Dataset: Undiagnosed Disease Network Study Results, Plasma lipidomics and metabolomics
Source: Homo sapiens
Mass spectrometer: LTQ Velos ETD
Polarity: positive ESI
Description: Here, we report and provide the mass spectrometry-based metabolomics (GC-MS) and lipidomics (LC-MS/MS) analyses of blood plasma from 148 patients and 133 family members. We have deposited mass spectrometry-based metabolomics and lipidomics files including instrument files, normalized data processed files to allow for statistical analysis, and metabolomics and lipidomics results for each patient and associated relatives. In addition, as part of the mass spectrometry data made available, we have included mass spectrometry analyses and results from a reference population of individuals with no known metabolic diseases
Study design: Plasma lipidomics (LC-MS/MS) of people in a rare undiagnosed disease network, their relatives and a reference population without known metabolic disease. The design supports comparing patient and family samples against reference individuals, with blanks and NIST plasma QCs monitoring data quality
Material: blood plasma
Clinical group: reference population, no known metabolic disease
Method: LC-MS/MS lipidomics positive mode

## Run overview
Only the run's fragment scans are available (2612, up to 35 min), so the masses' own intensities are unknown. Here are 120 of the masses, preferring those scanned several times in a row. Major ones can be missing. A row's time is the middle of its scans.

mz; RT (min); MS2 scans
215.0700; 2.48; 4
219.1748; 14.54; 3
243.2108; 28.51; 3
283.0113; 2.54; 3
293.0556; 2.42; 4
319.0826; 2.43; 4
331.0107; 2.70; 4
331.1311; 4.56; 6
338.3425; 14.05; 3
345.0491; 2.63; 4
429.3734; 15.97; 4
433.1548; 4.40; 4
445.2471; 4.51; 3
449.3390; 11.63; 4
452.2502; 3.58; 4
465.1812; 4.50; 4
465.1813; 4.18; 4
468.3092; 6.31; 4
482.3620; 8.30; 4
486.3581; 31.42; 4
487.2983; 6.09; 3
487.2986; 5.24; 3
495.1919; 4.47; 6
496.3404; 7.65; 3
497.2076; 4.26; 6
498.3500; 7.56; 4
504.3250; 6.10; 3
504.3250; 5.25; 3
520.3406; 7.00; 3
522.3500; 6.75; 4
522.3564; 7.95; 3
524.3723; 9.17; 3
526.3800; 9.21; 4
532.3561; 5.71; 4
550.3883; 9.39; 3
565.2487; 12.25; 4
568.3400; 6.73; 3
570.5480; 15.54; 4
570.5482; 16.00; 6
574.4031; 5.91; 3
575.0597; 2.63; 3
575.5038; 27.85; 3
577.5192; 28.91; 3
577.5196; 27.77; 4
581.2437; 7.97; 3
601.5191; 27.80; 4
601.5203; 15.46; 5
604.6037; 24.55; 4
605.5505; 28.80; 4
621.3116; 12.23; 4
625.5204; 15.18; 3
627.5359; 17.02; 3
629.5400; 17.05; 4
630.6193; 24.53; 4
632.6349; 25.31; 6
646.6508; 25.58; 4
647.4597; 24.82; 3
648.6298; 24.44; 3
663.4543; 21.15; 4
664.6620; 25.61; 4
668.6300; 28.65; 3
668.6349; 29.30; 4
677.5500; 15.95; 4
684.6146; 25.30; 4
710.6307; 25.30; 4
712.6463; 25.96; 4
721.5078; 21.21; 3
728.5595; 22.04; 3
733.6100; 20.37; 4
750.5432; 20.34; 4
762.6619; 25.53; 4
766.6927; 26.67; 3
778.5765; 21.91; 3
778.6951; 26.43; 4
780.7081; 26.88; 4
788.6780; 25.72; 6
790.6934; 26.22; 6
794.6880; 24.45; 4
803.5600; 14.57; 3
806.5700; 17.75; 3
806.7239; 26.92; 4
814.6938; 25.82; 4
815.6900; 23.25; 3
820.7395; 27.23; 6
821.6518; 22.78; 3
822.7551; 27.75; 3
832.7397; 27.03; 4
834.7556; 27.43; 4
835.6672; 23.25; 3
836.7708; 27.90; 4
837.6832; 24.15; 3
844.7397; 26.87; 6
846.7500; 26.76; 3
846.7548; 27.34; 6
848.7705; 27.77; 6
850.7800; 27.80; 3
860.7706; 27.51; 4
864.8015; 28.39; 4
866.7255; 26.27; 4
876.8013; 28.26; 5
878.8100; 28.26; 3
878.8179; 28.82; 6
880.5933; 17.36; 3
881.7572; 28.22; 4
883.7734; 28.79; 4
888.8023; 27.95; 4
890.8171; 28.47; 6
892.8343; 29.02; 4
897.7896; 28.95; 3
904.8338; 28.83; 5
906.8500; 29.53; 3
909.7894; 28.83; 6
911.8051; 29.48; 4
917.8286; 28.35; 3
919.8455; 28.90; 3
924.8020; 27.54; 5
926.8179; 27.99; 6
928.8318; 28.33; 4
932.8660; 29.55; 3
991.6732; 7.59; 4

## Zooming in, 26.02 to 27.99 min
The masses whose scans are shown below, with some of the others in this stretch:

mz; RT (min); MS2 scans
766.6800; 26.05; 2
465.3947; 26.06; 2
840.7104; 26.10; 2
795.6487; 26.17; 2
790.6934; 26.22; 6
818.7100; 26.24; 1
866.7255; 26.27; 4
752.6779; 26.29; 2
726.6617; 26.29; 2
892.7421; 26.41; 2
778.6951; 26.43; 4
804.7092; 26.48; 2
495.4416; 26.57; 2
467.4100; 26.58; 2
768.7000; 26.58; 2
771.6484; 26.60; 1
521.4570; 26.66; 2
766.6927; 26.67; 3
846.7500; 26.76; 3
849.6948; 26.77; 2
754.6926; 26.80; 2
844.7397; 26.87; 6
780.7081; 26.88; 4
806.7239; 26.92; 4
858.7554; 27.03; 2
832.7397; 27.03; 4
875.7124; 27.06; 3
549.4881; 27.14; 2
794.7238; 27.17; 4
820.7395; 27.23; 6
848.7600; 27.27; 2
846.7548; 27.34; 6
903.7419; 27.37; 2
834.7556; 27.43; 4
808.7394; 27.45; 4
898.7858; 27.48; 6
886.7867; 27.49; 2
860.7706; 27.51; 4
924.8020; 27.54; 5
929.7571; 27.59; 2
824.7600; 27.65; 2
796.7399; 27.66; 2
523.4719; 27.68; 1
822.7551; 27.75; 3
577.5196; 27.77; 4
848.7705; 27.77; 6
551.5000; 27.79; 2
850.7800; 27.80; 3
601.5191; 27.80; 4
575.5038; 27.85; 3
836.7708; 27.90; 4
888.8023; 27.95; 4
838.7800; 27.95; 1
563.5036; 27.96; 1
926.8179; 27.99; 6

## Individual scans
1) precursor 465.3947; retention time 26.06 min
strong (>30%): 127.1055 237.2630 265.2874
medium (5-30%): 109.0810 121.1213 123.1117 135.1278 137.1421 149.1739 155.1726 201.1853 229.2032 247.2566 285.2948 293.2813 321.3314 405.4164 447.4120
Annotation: Composition C29H53O4+; not identified further. A better scan would help confirm this.

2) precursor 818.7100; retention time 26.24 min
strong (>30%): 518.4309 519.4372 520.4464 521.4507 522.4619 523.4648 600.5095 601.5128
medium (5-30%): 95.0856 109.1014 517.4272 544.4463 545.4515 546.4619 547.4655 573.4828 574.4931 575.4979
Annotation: Small ions: 109.1014 C8H13+, 95.0856 C7H11+.

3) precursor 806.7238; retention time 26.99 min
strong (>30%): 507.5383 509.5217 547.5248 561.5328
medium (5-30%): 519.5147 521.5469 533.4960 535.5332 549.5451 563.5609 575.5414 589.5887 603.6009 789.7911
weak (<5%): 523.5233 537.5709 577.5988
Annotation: Composition C50H96NO6+; not identified further. A better scan would help confirm this.

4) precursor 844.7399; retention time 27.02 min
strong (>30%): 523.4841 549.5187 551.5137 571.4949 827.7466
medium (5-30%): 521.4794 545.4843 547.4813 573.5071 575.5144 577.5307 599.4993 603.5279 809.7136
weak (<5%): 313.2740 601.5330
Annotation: Composition C53H98NO6+; not identified further.

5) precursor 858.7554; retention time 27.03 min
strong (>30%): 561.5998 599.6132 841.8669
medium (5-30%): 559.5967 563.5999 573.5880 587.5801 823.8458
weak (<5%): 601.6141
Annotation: Tentative composition C54H100NO6+. Class: Glycerolipids. A better scan would help confirm this.
Peaks:
  599.6132: C42H79O+
  587.5801: C40H75O2+
  561.5998: C39H77O+

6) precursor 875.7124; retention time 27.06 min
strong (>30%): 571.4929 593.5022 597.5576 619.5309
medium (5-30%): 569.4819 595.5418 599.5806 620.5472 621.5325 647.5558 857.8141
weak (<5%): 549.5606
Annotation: C55H96NaO6+; most likely C55H96O6 as [M+Na]+. No structure assigned. Class: Glycerolipids. A better scan would help confirm this.
Peaks:
  597.5576: C39H74NaO2+
  595.5418: C39H72NaO2+
  571.4929: C34H67O6+
  549.5606: C37H73O2+

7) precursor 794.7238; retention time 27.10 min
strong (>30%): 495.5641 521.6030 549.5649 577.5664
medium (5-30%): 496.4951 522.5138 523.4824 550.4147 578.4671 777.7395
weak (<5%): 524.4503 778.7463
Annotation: Tentative composition C49H96NO6+.

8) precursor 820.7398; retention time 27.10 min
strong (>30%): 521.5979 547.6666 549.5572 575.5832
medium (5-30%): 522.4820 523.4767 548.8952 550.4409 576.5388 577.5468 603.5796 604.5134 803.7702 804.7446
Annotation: Tentative composition C51H98NO6+.

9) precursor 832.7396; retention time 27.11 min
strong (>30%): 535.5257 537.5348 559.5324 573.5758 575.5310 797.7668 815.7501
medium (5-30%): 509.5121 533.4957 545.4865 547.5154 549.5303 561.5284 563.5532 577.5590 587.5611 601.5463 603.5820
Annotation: Tentative composition C52H98NO6+.

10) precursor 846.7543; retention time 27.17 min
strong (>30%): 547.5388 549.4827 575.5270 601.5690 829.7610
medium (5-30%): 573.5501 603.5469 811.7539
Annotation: Tentative composition C53H100NO6+.

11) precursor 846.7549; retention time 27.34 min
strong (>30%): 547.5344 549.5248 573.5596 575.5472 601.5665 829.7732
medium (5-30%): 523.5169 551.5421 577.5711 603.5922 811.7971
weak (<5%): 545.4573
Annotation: Composition C53H100NO6+; not identified further. Class: Glycerolipids. A better scan would help confirm this.
Peaks:
  573.5596: C39H73O2+
  551.5421: C36H71O3+
  549.5248: C36H69O3+
  545.4573: C35H61O4+

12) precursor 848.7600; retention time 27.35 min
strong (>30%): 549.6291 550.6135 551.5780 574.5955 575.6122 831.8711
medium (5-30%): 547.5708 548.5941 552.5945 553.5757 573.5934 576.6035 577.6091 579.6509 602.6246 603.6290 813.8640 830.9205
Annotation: Tentative composition C53H100NO6+. What was isolated is the M+2 isotope of that ion.

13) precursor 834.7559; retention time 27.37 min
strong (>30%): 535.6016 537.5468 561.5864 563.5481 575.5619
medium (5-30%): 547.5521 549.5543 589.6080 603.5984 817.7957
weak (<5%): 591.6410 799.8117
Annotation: Composition C52H100NO6+; not identified further. A better scan would help confirm this.

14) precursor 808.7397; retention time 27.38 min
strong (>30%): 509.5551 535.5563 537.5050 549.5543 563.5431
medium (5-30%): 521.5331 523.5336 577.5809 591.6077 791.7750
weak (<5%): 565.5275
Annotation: Tentative composition C50H98NO6+.
Peaks:
  591.6077: C40H79O2+
  563.5431: C37H71O3+

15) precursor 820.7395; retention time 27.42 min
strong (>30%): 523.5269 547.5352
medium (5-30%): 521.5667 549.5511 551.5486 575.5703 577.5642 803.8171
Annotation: Composition C51H98NO6+; not identified further. A better scan would help confirm this.

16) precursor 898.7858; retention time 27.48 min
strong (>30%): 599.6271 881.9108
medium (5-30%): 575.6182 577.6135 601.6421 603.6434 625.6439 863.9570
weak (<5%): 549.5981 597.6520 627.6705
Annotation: Tentative composition C57H104NO6+. Much of the strong signal is not assigned to this ion.

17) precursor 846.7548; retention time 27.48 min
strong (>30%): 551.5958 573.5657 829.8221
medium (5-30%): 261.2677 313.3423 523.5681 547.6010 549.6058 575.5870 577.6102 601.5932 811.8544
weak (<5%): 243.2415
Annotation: Composition C53H100NO6+; not identified further. A better scan would help confirm this.

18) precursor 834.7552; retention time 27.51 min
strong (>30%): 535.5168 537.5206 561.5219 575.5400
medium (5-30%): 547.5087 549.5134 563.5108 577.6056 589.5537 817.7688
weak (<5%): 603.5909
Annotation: Tentative composition C52H100NO6+.

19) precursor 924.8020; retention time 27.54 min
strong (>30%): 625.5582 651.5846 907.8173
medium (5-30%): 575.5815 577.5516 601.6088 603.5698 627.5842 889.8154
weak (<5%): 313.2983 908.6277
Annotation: Tentative composition C59H106NO6+.

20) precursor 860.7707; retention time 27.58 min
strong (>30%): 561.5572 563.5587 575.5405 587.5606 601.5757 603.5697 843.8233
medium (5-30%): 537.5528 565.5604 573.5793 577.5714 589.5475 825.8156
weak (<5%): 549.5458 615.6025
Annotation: Tentative composition C54H102NO6+.

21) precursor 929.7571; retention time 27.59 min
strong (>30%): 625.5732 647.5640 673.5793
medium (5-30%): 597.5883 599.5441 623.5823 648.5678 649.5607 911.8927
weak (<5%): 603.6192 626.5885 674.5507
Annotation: C59H102NaO6+; most likely C59H102O6 as [M+Na]+. No structure assigned. Class: Glycerolipids. A better scan would help confirm this.
Peaks:
  673.5793: C43H77O5+
  647.5640: C41H75O5+
  625.5732: C46H73+

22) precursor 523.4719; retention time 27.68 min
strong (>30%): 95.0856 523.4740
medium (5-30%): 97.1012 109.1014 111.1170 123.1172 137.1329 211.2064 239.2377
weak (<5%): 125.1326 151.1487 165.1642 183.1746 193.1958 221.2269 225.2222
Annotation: Composition C33H63O4+; not identified further. Class: Glycerolipids.
Peaks:
  523.4740: C33H63O4+ (precursor)
  239.2377: C16H31O+
  225.2222: C15H29O+
  221.2269: C16H29+
  211.2064: C14H27O+
  193.1958: C14H25+
  165.1642: C12H21+
  151.1487: C11H19+
  137.1329: C10H17+
  125.1326: C9H17+
  123.1172: C9H15+
  111.1170: C8H15+
  109.1014: C8H13+
  97.1012: C7H13+
  95.0856: C7H11+

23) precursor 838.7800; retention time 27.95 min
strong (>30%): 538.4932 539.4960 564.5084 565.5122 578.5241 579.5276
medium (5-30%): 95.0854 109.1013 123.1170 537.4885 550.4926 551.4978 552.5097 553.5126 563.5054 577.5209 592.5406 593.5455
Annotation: Small ions: 123.1170 C9H15+, 109.1013 C8H13+, 95.0854 C7H11+.

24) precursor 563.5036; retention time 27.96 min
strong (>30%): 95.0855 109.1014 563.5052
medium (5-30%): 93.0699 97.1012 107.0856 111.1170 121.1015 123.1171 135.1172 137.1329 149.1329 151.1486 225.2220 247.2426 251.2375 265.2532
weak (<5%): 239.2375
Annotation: Composition C36H67O4+; not identified further. Class: Glycerolipids.
Peaks:
  563.5052: C36H67O4+ (precursor)
  265.2532: C18H33O+
  251.2375: C17H31O+
  247.2426: C18H31+
  239.2375: C16H31O+
  225.2220: C15H29O+
  151.1486: C11H19+
  149.1329: C11H17+
  137.1329: C10H17+
  135.1172: C10H15+
  123.1171: C9H15+
  121.1015: C9H13+
  111.1170: C8H15+
  109.1014: C8H13+
  107.0856: C8H11+
  97.1012: C7H13+
  95.0855: C7H11+
  93.0699: C7H9+

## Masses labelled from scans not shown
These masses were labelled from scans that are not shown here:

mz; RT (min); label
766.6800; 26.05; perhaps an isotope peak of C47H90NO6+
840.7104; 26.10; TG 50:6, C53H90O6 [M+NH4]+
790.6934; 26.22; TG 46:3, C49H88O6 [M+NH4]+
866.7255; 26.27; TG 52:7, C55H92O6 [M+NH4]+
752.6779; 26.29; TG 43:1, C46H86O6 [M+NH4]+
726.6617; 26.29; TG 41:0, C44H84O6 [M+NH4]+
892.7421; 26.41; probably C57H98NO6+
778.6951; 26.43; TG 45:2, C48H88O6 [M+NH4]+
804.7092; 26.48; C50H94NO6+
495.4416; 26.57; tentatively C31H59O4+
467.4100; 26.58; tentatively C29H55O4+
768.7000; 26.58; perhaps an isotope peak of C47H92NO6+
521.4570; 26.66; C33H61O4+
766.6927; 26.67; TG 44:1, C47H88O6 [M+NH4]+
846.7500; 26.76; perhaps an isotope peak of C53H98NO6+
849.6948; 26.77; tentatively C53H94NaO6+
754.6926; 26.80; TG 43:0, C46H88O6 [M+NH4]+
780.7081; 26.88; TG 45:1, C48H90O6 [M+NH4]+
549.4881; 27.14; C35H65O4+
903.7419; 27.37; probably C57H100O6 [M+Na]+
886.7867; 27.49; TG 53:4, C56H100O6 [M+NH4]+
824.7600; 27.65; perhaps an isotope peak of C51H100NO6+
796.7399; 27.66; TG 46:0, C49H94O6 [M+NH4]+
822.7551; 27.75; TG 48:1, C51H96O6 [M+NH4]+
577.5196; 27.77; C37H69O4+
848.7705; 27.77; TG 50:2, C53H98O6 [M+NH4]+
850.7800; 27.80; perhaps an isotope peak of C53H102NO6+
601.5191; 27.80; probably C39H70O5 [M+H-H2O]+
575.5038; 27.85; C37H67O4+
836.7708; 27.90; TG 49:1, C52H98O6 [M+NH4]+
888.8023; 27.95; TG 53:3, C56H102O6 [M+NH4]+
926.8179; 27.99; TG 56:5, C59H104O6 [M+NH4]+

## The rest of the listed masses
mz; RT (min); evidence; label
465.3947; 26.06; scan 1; probably C29H53O4+
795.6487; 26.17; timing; probably [M+Na]+ of the molecule that gives 790.6934 (TG 46:3)
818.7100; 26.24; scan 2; unknown
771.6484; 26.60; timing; probably [M+Na]+ of the molecule that gives 766.6927 (TG 44:1)
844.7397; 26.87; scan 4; probably C53H98NO6+
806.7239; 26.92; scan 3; probably C50H96NO6+
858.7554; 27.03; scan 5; tentatively C54H100NO6+
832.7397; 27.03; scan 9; tentatively C52H98NO6+
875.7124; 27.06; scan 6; probably C55H96O6 [M+Na]+
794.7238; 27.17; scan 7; tentatively C49H96NO6+
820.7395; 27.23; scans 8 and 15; tentatively C51H98NO6+
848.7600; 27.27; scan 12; perhaps an isotope peak of C53H100NO6+
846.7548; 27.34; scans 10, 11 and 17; tentatively C53H100NO6+
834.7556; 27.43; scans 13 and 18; probably C52H100NO6+
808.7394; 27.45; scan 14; tentatively C50H98NO6+
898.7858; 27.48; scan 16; tentatively C57H104NO6+ (the spectrum may be mixed)
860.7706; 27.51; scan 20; tentatively C54H102NO6+
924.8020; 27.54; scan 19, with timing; probably [M+NH4]+ of the molecule that gives 929.7571 (C59H102O6)
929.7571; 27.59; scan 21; probably C59H102O6 [M+Na]+
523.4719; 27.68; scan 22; C33H63O4+
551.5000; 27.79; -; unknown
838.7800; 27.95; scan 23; unknown
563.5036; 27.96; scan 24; C36H67O4+

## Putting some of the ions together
- At 26.22 min, 2 masses probably come from one molecule, TG 46:3 (C49H88O6): 790.6934 [M+NH4]+ and 795.6487 [M+Na]+.
- At 26.67 min, 2 masses probably come from one molecule, TG 44:1 (C47H88O6): 766.6927 [M+NH4]+ and 771.6484 [M+Na]+.
- At 27.59 min, 2 masses probably come from one molecule, C59H102O6: 929.7571 [M+Na]+ and 924.8020 [M+NH4]+.